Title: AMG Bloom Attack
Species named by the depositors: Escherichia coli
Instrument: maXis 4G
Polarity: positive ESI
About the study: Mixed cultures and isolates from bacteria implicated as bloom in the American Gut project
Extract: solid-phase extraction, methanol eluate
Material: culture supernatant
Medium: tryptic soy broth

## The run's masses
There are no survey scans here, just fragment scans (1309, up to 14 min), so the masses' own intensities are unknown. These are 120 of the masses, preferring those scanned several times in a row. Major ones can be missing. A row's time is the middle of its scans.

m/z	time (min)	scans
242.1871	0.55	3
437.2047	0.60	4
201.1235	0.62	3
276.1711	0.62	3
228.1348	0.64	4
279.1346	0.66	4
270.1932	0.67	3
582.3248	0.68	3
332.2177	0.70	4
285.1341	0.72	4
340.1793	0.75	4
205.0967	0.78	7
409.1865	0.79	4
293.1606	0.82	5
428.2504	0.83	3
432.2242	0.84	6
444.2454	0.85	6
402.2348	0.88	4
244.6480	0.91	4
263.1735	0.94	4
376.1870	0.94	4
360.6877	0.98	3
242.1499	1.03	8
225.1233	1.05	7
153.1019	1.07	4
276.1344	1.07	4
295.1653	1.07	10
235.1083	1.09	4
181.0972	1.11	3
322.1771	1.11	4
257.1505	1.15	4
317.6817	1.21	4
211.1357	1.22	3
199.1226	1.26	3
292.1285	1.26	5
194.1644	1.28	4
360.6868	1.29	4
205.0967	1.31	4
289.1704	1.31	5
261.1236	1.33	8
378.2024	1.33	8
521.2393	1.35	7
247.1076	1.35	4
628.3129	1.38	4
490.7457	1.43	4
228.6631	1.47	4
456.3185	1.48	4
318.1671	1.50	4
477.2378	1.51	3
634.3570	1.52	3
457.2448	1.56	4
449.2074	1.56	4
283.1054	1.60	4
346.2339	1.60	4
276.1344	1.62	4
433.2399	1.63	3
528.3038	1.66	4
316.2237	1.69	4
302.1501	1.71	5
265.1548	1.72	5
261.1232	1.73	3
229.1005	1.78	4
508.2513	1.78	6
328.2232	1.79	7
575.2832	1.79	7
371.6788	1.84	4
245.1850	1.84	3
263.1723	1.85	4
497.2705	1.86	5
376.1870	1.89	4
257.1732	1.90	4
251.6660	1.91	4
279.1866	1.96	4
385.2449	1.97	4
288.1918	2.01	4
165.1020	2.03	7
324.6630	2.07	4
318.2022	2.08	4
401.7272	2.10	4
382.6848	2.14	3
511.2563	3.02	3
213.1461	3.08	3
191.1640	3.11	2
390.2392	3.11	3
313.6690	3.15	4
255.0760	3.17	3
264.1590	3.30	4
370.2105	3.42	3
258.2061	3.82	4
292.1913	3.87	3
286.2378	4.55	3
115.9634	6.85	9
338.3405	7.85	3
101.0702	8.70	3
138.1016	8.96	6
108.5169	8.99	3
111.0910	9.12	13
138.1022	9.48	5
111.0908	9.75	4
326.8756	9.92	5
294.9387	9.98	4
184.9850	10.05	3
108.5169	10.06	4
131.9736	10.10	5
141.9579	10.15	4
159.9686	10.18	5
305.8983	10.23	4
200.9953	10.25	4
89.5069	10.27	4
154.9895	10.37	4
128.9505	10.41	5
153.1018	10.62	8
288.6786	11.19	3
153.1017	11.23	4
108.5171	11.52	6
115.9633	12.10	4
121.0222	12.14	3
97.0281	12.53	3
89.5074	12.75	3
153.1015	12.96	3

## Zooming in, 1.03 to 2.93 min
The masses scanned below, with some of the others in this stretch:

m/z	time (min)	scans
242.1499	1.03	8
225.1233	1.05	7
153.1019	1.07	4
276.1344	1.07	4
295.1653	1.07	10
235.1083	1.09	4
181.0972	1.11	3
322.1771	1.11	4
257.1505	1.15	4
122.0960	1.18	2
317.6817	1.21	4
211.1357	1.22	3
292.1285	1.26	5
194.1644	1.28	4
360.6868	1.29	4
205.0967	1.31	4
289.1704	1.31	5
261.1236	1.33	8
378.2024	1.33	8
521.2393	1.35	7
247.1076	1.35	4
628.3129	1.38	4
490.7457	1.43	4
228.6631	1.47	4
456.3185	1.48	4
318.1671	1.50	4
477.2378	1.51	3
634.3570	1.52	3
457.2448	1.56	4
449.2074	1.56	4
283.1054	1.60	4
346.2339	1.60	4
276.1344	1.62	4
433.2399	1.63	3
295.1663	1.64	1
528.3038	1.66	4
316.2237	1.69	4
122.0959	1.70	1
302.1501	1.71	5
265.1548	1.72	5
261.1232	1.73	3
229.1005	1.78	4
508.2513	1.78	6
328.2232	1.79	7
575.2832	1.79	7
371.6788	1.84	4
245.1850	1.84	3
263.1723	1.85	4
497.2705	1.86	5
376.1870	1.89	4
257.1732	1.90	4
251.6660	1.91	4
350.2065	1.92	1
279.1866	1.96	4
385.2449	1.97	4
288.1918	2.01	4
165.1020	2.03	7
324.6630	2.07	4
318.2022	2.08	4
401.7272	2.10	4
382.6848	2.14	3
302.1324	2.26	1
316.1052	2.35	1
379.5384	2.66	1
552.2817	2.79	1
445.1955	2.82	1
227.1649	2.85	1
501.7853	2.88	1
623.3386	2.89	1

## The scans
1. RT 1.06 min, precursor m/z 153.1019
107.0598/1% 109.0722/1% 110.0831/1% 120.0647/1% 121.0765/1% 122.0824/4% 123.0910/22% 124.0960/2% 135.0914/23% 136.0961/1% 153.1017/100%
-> Composition C8H13N2O+; not identified further. Confidence 1.00.
Peaks: 107.0598 C6H7N2+ (loss of C2H6O); 121.0765 C7H9N2+ (loss of CH4O); 123.0910 C7H11N2+ (loss of CH2O); 135.0914 C8H11N2+ (loss of H2O); 153.1017 C8H13N2O+ (precursor)

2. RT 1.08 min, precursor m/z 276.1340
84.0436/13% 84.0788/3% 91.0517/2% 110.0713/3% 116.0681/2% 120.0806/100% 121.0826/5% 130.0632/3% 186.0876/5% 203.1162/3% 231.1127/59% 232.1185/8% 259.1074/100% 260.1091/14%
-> Composition C14H18N3O3+; not identified further. Confidence 1.00. Likely class: Carboxylic acids and derivatives.
Peaks: 84.0436 C4H6NO+; 120.0806 C8H10N+; 186.0876 C7H12N3O3+ (loss of C7H6); 231.1127 C13H15N2O2+ (loss of CH3NO); 259.1074 C14H15N2O3+ (loss of NH3)

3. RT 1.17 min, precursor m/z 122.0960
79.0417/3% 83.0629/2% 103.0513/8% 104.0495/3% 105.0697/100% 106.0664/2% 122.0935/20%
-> Composition C8H12N+; not identified further. Confidence 1.00. Likely class: Benzene and substituted derivatives.
Peaks: 105.0697 C8H9+ (loss of NH3)

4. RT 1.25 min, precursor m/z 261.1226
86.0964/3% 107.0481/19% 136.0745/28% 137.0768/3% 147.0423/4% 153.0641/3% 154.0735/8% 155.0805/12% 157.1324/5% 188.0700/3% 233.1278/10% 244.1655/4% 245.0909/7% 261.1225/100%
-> C14H16N2O3, [M+H]+: cyclo(tyrosyl-prolyl) or an isomer (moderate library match). O=C1C(Cc2ccc(O)cc2)N=C(O)C2CCCN12.
Peaks: 107.0481 C7H7O+; 136.0745 C8H10NO+; 147.0423 C9H7O2+; 153.0641 C7H9N2O2+; 155.0805 C7H11N2O2+; 233.1278 C13H17N2O2+ (loss of CO); 261.1225 C14H17N2O3+ (precursor)

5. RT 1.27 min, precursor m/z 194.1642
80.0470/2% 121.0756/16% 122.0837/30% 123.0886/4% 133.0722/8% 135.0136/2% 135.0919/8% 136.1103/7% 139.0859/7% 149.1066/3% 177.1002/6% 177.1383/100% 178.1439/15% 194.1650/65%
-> Ion C11H20N3+, likely [M+H]+ of C11H19N3; structure open. Confidence 0.86. Likely class: Diazines.
Peaks: 121.0756 C7H9N2+ (loss of C4H11N); 135.0919 C8H11N2+ (loss of C3H9N); 136.1103 C9H14N+ (loss of C2H6N2); 177.1383 C11H17N2+ (loss of NH3); 194.1650 C11H20N3+ (precursor)

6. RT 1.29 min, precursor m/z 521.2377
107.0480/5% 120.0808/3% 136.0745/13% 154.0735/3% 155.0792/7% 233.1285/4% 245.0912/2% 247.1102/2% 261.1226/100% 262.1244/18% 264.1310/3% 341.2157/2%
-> Comes out with scan 4, and the two masses fit one molecule, C14H16N2O3, as [M+H]+ there and [2M+H]+ here. So this ion is probably C28H33N4O6+.
Peaks: 107.0480 C7H7O+; 136.0745 C8H10NO+; 155.0792 C7H11N2O2+; 261.1226 C14H17N2O3+

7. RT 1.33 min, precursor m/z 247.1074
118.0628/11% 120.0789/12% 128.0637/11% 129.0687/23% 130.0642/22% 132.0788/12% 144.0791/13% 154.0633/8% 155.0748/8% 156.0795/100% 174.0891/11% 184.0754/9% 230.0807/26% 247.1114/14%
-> Ion C13H15N2O3+, likely [M+H]+ of C13H14N2O3; structure open. Confidence 0.94.
Structure candidates for C13H14N2O3 [M+H]+, most likely first: O=C(O)C1Cc2c([nH]c3ccccc23)C(CO)N1: 0.38; 3-(2-acetyl-1H-indol-3-yl)-2-aminopropanoic acid, CC(=O)c1[nH]c2ccccc2c1CC(N)C(=O)O: 0.04; 3-(3-acetylindol-3-yl)-2-aminopropanoic acid, CC(=O)C1(CC(N)C(=O)O)C=Nc2ccccc21: 0.03; something else: 0.55
Peaks: 120.0789 C8H10N+; 129.0687 C10H9+; 130.0642 C9H8N+; 132.0788 C9H10N+; 144.0791 C10H10N+; 154.0633 C11H8N+ (loss of C2H7NO3); 156.0795 C11H10N+ (loss of C2H5NO3); 174.0891 C11H12NO+ (loss of C2H3NO2); 184.0754 C12H10NO+ (loss of CH5NO2); 230.0807 C13H12NO3+ (loss of NH3)

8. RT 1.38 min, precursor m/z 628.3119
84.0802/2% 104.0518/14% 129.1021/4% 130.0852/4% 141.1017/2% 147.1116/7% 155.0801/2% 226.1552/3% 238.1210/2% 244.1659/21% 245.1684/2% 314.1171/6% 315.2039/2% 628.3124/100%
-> Ion C27H46N7O8S+, likely [M+H]+ of C27H45N7O8S; structure open. Confidence 0.95.
Structure candidates for C27H45N7O8S [M+H]+, most likely first: CSCCC(NC(=O)C(C)NC(=O)C1CCC(=O)N1)C(=O)NC(C)C(=O)N1CCCC1C(=O)NC(CCCCN)C(=O)O (in silico): 0.20; something else: 0.80
Peaks: 84.0802 C5H10N+; 104.0518 C4H10NS+; 129.1021 C6H13N2O+; 130.0852 C6H12NO2+; 141.1017 C7H13N2O+; 147.1116 C6H15N2O2+; 155.0801 C7H11N2O2+; 226.1552 C11H20N3O2+; 628.3124 C27H46N7O8S+ (precursor)

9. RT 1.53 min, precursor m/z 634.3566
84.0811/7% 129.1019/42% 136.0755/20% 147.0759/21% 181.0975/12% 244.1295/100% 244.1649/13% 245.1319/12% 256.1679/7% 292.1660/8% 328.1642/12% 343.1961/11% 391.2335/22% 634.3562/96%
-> Ion C30H48N7O8+, likely [M+H]+ of C30H47N7O8; structure open. Confidence 0.99. Likely class: Carboxylic acids and derivatives.
Structure candidates for C30H47N7O8 [M+H]+, most likely first: CC(C)C(NC(=O)C(CCCCN)NC(=O)C(N)Cc1ccc(O)cc1)C(=O)N1CCCC1C(=O)NC(CCC(N)=O)C(=O)O (in silico): 0.12; CC(C)C(NC(=O)C(Cc1ccc(O)cc1)NC(=O)C(N)CCCCN)C(=O)N1CCCC1C(=O)NC(CCC(N)=O)C(=O)O (in silico): 0.03; something else: 0.85
Peaks: 84.0811 C5H10N+; 129.1019 C6H13N2O+; 136.0755 C8H10NO+; 147.0759 C5H11N2O3+; 181.0975 C9H13N2O2+; 244.1649 C11H22N3O3+; 256.1679 C17H22NO+; 328.1642 C18H22N3O3+; 343.1961 C15H27N4O5+; 634.3562 C30H48N7O8+ (precursor)

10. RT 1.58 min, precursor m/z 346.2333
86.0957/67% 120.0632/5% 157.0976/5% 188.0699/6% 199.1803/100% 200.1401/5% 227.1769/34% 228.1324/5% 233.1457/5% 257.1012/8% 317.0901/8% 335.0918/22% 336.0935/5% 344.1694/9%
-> Ion C16H32N3O5+, likely [M+H]+ of C16H31N3O5; structure open. Confidence 0.93.
Peaks: 86.0957 C5H12N+; 157.0976 C7H13N2O2+; 188.0699 C11H10NO2+; 199.1803 C11H23N2O+; 228.1324 C10H18N3O3+

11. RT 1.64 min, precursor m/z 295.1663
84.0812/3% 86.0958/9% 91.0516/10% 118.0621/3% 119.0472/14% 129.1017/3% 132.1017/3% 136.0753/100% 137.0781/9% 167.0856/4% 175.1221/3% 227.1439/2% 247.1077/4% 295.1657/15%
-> Tentative: H-Tyr-Leu-OH (C15H22N2O4, [M+H]+), CC(C)CC(NC(=O)C(N)Cc1ccc(O)cc1)C(=O)O, or a close isomer. Ambiguous: H-Tyr-Ile-OH (CCC(C)C(NC(=O)C(N)Cc1ccc(O)cc1)C(=O)O) fits too.
Peaks: 86.0958 C5H12N+; 119.0472 C8H7O+; 132.1017 C6H14NO2+; 136.0753 C8H10NO+; 295.1657 C15H23N2O4+ (precursor)

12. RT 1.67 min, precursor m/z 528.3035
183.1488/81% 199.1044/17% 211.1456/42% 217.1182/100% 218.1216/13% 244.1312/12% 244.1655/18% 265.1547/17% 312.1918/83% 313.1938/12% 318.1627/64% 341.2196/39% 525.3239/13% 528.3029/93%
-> Ion C24H42N5O8+, likely [M+H]+ of C24H41N5O8; structure open. Confidence 0.98.
Structure candidates for C24H41N5O8 [M+H]+, most likely first: CCC(C)C(NC(=O)C1CCCN1)C(=O)NC(C(=O)N1CCCC1C(=O)NC(C(=O)O)C(C)O)C(C)O (in silico): 0.08; CC(C)CC(NC(=O)C1CCCN1)C(=O)NC(C(=O)N1CCCC1C(=O)NC(C(=O)O)C(C)O)C(C)O (in silico): 0.05; something else: 0.87
Peaks: 183.1488 C10H19N2O+; 199.1044 C4H15N4O5+; 211.1456 C16H19+; 217.1182 C9H17N2O4+; 244.1312 C15H18NO2+; 244.1655 C11H22N3O3+; 265.1547 C14H21N2O3+; 312.1918 C15H26N3O4+; 528.3029 C24H42N5O8+ (precursor)

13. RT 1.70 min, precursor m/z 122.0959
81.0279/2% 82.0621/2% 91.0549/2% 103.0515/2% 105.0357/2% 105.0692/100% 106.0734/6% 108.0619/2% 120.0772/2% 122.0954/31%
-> Composition C8H12N+; not identified further. Confidence 1.00. Likely class: Benzene and substituted derivatives.
Peaks: 105.0692 C8H9+ (loss of NH3); 122.0954 C8H12N+ (precursor)

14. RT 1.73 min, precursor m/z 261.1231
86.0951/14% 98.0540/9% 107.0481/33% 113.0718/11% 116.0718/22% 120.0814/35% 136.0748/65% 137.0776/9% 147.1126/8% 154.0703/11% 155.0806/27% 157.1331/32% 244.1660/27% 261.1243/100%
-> cyclo(tyrosyl-prolyl), O=C1NC(Cc2ccc(O)cc2)C(=O)N2CCCC12 or a close isomer (C14H16N2O3, [M+H]+). Confidence 0.91.
Structure candidates for C14H16N2O3 [M+H]+, most likely first: cyclo(tyrosyl-prolyl), O=C1NC(Cc2ccc(O)cc2)C(=O)N2CCCC12: 0.47; O=C1NC2CCCN(C2=O)C1Cc1ccc(O)cc1: 0.05; something else: 0.48
Peaks: 86.0951 C5H12N+; 107.0481 C7H7O+; 113.0718 C5H9N2O+; 116.0718 C5H10NO2+; 120.0814 C8H10N+; 136.0748 C8H10NO+; 155.0806 C7H11N2O2+; 261.1243 C14H17N2O3+ (precursor)

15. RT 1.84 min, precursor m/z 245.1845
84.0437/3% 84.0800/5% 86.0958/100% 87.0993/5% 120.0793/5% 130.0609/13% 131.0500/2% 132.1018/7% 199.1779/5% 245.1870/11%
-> Ion C12H25N2O3+, likely [M+H]+ of C12H24N2O3; structure open. Confidence 0.71. Likely class: Carboxylic acids and derivatives.
Structure candidates for C12H24N2O3 [M+H]+, most likely first: Leucylleucine, CC(C)CC(N)C(=O)NC(CC(C)C)C(=O)O: 0.18; H-Leu-Ile-OH, CCC(C)C(NC(=O)C(N)CC(C)C)C(=O)O: 0.06; something else: 0.76
Peaks: 84.0800 C5H10N+; 86.0958 C5H12N+; 120.0793 C8H10N+; 132.1018 C6H14NO2+; 199.1779 C11H23N2O+ (loss of CH2O2); 245.1870 C12H25N2O3+ (precursor)

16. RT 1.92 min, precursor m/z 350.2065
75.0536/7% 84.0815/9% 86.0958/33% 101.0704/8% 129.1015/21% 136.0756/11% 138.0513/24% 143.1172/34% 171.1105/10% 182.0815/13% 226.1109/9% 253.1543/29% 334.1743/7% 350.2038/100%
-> Ion C16H29N3NaO4+, likely [M+Na]+ of C16H29N3O4; structure open. Another ion of the same compound would help confirm this. Confidence 0.90.
Peaks: 75.0536 C2H7N2O+; 84.0815 C5H10N+; 86.0958 C5H12N+; 101.0704 C4H9N2O+; 129.1015 C6H13N2O+; 136.0756 C8H10NO+; 143.1172 C7H15N2O+; 182.0815 C9H12NO3+; 253.1543 C13H21N2O3+ (loss of C3H8NNaO); 334.1743 C15H25N3NaO4+ (loss of CH4); 350.2038 C16H29N3NaO4+ (precursor)

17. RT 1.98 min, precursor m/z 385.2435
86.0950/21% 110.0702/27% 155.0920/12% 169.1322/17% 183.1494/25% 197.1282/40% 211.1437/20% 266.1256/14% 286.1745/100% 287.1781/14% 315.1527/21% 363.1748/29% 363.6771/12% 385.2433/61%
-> Ion C18H33N4O5+, likely [M+H]+ of C18H32N4O5; structure open. Confidence 0.97. Likely class: Polypeptides.
Structure candidates for C18H32N4O5 [M+H]+, most likely first: CC(C)CC(NC(=O)C1CCCN1C(=O)C(N)C(C)C)C(=O)NCC(=O)O (in silico): 0.15; CCC(C)C(NC(=O)C1CCCN1C(=O)C(N)C(C)C)C(=O)NCC(=O)O (in silico): 0.04; something else: 0.81
Peaks: 86.0950 C5H12N+; 110.0702 C5H8N3+; 155.0920 C6H11N4O+; 169.1322 C9H17N2O+; 183.1494 C10H19N2O+; 197.1282 C10H17N2O2+; 211.1437 C11H19N2O2+; 286.1745 C13H24N3O4+ (loss of C5H9NO); 385.2433 C18H33N4O5+ (precursor)

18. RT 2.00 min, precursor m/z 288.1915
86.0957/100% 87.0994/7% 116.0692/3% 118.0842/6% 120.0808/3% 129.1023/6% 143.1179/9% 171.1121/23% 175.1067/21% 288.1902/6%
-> Ion C13H26N3O4+, likely [M+H]+ of C13H25N3O4; structure open. Confidence 1.00. Likely class: Polypeptides.
Structure candidates for C13H25N3O4 [M+H]+, most likely first: Leu-Gly-Val, CC(C)CC(N)C(=O)NCC(=O)NC(C(=O)O)C(C)C: 0.28; Ile-Gly-Val, CCC(C)C(N)C(=O)NCC(=O)NC(C(=O)O)C(C)C: 0.17; something else: 0.55
Peaks: 86.0957 C5H12N+; 118.0842 C5H12NO2+; 129.1023 C6H13N2O+; 143.1179 C7H15N2O+; 171.1121 C8H15N2O2+; 175.1067 C7H15N2O3+; 288.1902 C13H26N3O4+ (precursor)

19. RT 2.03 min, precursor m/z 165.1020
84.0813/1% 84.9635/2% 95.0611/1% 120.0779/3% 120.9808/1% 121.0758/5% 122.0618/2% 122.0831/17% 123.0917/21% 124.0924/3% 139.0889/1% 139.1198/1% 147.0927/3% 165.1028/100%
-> Ion C9H13N2O+, likely [M+H]+ of C9H12N2O; structure open. Confidence 0.97.
Peaks: 84.0813 C5H10N+ (loss of C4H3NO); 95.0611 C5H7N2+ (loss of C4H6O); 121.0758 C7H9N2+ (loss of C2H4O); 123.0917 C7H11N2+ (loss of C2H2O); 147.0927 C9H11N2+ (loss of H2O); 165.1028 C9H13N2O+ (precursor)

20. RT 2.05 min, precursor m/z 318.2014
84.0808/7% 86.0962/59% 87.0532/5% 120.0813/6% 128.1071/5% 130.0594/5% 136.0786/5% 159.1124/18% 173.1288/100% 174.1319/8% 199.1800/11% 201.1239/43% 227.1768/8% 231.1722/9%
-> Ion C14H28N3O5+, likely [M+H]+ of C14H27N3O5; structure open. Confidence 0.97. Likely class: Carboxylic acids and derivatives.
Structure candidates for C14H27N3O5 [M+H]+, most likely first: Ser-Leu-Val, CC(C)CC(NC(=O)C(N)CO)C(=O)NC(C(=O)O)C(C)C: 0.19; Ser-Ile-Val, CCC(C)C(NC(=O)C(N)CO)C(=O)NC(C(=O)O)C(C)C: 0.11; something else: 0.70
Peaks: 84.0808 C5H10N+; 86.0962 C5H12N+; 120.0813 C8H10N+; 128.1071 C7H14NO+; 130.0594 C4H8N3O2+; 159.1124 C7H15N2O2+; 173.1288 C8H17N2O2+; 199.1800 C11H23N2O+; 201.1239 C9H17N2O3+; 227.1768 C12H23N2O2+ (loss of C2H5NO3)

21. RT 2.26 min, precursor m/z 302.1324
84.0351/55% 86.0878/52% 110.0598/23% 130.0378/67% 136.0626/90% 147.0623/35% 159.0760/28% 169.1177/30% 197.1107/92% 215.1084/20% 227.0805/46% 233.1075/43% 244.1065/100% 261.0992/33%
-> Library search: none. No formula scored well.

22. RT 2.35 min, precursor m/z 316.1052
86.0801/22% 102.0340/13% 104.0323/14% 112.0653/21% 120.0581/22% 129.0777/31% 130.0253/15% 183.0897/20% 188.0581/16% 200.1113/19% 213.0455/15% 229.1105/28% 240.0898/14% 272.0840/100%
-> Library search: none. No formula scored well. Low-mass fragments fit 104.0323 C3H6NO3+, 102.0340 C7H4N+.

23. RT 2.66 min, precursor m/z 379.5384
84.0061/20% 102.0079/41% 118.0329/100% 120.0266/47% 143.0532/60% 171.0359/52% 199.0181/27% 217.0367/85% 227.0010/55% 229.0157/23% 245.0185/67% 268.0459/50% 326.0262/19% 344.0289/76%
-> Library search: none. No formula scored well. Low-mass fragments fit 84.0061 C3H2NO2+.

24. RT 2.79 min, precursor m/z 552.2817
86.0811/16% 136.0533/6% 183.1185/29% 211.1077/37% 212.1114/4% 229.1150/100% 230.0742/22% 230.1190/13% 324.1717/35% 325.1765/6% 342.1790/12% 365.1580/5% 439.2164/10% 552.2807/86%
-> Ion C27H39N5NaO6+, likely [M+Na]+ of C27H39N5O6; structure open. Another ion of the same compound would help confirm this. Confidence 0.73.

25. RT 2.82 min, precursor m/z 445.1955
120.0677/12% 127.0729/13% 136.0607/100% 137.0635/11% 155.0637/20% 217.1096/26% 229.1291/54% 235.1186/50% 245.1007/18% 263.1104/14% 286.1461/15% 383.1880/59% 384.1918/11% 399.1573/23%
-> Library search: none. No formula scored well.

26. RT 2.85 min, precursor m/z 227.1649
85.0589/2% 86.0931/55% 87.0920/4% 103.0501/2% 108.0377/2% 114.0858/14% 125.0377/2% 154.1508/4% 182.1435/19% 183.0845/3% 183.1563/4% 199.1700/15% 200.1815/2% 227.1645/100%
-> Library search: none. No formula scored well. Precursor loses CO to 199.1700, CH3NO to 182.1435.

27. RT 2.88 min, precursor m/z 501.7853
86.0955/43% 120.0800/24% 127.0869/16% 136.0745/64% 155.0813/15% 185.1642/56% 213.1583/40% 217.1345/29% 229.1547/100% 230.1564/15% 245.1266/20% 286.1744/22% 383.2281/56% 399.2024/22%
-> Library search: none. No formula scored well. Low-mass fragments fit 86.0955 C5H12N+. Often a marker: 86.0955 (leucine or isoleucine immonium); isomers are possible.

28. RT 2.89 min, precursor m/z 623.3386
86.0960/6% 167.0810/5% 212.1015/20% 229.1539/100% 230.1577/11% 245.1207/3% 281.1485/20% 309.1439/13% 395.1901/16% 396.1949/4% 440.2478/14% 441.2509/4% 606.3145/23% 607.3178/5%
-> Ion C29H47N6O9+, likely [M+H]+ of C29H46N6O9; structure open. Confidence 0.80.
Peaks: 86.0960 C5H12N+; 167.0810 C8H11N2O2+; 212.1015 C9H14N3O3+; 229.1539 C11H21N2O3+; 606.3145 C29H44N5O9+ (loss of NH3)

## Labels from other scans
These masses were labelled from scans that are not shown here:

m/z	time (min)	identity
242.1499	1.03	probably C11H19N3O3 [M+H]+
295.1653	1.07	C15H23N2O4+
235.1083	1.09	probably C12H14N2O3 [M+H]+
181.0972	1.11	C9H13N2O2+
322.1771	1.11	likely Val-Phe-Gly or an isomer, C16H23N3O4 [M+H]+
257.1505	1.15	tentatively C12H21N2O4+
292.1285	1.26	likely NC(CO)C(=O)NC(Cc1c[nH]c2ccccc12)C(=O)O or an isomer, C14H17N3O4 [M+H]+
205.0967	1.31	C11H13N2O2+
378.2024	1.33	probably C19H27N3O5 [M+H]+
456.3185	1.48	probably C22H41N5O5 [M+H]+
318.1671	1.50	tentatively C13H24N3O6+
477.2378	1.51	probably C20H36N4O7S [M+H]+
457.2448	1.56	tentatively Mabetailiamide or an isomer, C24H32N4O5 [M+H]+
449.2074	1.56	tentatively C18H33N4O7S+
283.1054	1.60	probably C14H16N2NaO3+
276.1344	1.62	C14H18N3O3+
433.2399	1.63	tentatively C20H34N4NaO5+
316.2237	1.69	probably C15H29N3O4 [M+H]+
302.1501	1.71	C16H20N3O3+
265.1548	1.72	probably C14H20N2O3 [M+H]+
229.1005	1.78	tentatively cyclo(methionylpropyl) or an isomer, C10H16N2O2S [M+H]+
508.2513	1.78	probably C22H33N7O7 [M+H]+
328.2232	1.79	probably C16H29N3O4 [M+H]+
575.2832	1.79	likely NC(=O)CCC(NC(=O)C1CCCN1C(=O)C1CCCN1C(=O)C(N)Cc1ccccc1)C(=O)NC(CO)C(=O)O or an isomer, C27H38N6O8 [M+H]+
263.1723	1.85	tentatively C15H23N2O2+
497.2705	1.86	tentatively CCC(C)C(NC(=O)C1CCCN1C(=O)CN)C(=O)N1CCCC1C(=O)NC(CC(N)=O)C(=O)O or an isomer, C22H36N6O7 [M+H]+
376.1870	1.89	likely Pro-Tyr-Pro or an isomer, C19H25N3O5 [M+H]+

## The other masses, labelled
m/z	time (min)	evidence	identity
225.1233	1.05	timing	probably [M+H-NH3]+ of the molecule that gives 242.1499 (C11H19N3O3)
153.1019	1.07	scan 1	C8H13N2O+
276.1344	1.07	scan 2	C14H18N3O3+
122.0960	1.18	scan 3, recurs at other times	C8H12N+ (perhaps background, or a peak's tail)
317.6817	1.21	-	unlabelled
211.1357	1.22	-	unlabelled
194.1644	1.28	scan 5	probably C11H19N3 [M+H]+
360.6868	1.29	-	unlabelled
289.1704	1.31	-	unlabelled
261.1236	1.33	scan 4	tentatively cyclo(tyrosyl-prolyl) or an isomer, C14H16N2O3 [M+H]+
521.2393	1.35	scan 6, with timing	probably [2M+H]+ of the molecule that gives 261.1236 (tentatively cyclo(tyrosyl-prolyl) or an isomer)
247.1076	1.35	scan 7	probably C13H14N2O3 [M+H]+
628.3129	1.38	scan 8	probably C27H45N7O8S [M+H]+
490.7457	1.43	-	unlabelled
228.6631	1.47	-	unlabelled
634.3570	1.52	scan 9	probably C30H47N7O8 [M+H]+
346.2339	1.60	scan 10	probably C16H31N3O5 [M+H]+
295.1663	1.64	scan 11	tentatively H-Tyr-Leu-OH or an isomer, C15H22N2O4 [M+H]+
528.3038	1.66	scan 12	probably C24H41N5O8 [M+H]+
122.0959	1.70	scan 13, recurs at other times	C8H12N+ (perhaps background, or a peak's tail)
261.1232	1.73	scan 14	cyclo(tyrosyl-prolyl) or an isomer, C14H16N2O3 [M+H]+
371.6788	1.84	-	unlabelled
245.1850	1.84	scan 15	probably C12H24N2O3 [M+H]+
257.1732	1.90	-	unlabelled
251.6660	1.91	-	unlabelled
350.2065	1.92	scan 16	probably C16H29N3O4 [M+Na]+
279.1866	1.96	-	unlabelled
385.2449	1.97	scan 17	probably C18H32N4O5 [M+H]+
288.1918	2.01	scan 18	probably C13H25N3O4 [M+H]+
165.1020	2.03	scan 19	probably C9H12N2O [M+H]+
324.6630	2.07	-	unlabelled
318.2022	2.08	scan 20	probably C14H27N3O5 [M+H]+
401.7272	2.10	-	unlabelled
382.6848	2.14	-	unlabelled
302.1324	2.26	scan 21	unlabelled
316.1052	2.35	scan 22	unlabelled
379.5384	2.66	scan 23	unlabelled
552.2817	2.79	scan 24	probably C27H39N5O6 [M+Na]+
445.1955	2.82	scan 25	unlabelled
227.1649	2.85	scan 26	unlabelled
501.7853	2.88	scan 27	unlabelled
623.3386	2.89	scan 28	probably C29H46N6O9 [M+H]+

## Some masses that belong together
- At 1.03 min, 2 masses probably come from one molecule, C11H19N3O3: 242.1499 [M+H]+ and 225.1233 [M+H-NH3]+.
- At 1.33 min, 2 masses probably come from one molecule, tentatively cyclo(tyrosyl-prolyl) or an isomer (C14H16N2O3): 261.1236 [M+H]+ and 521.2393 [2M+H]+.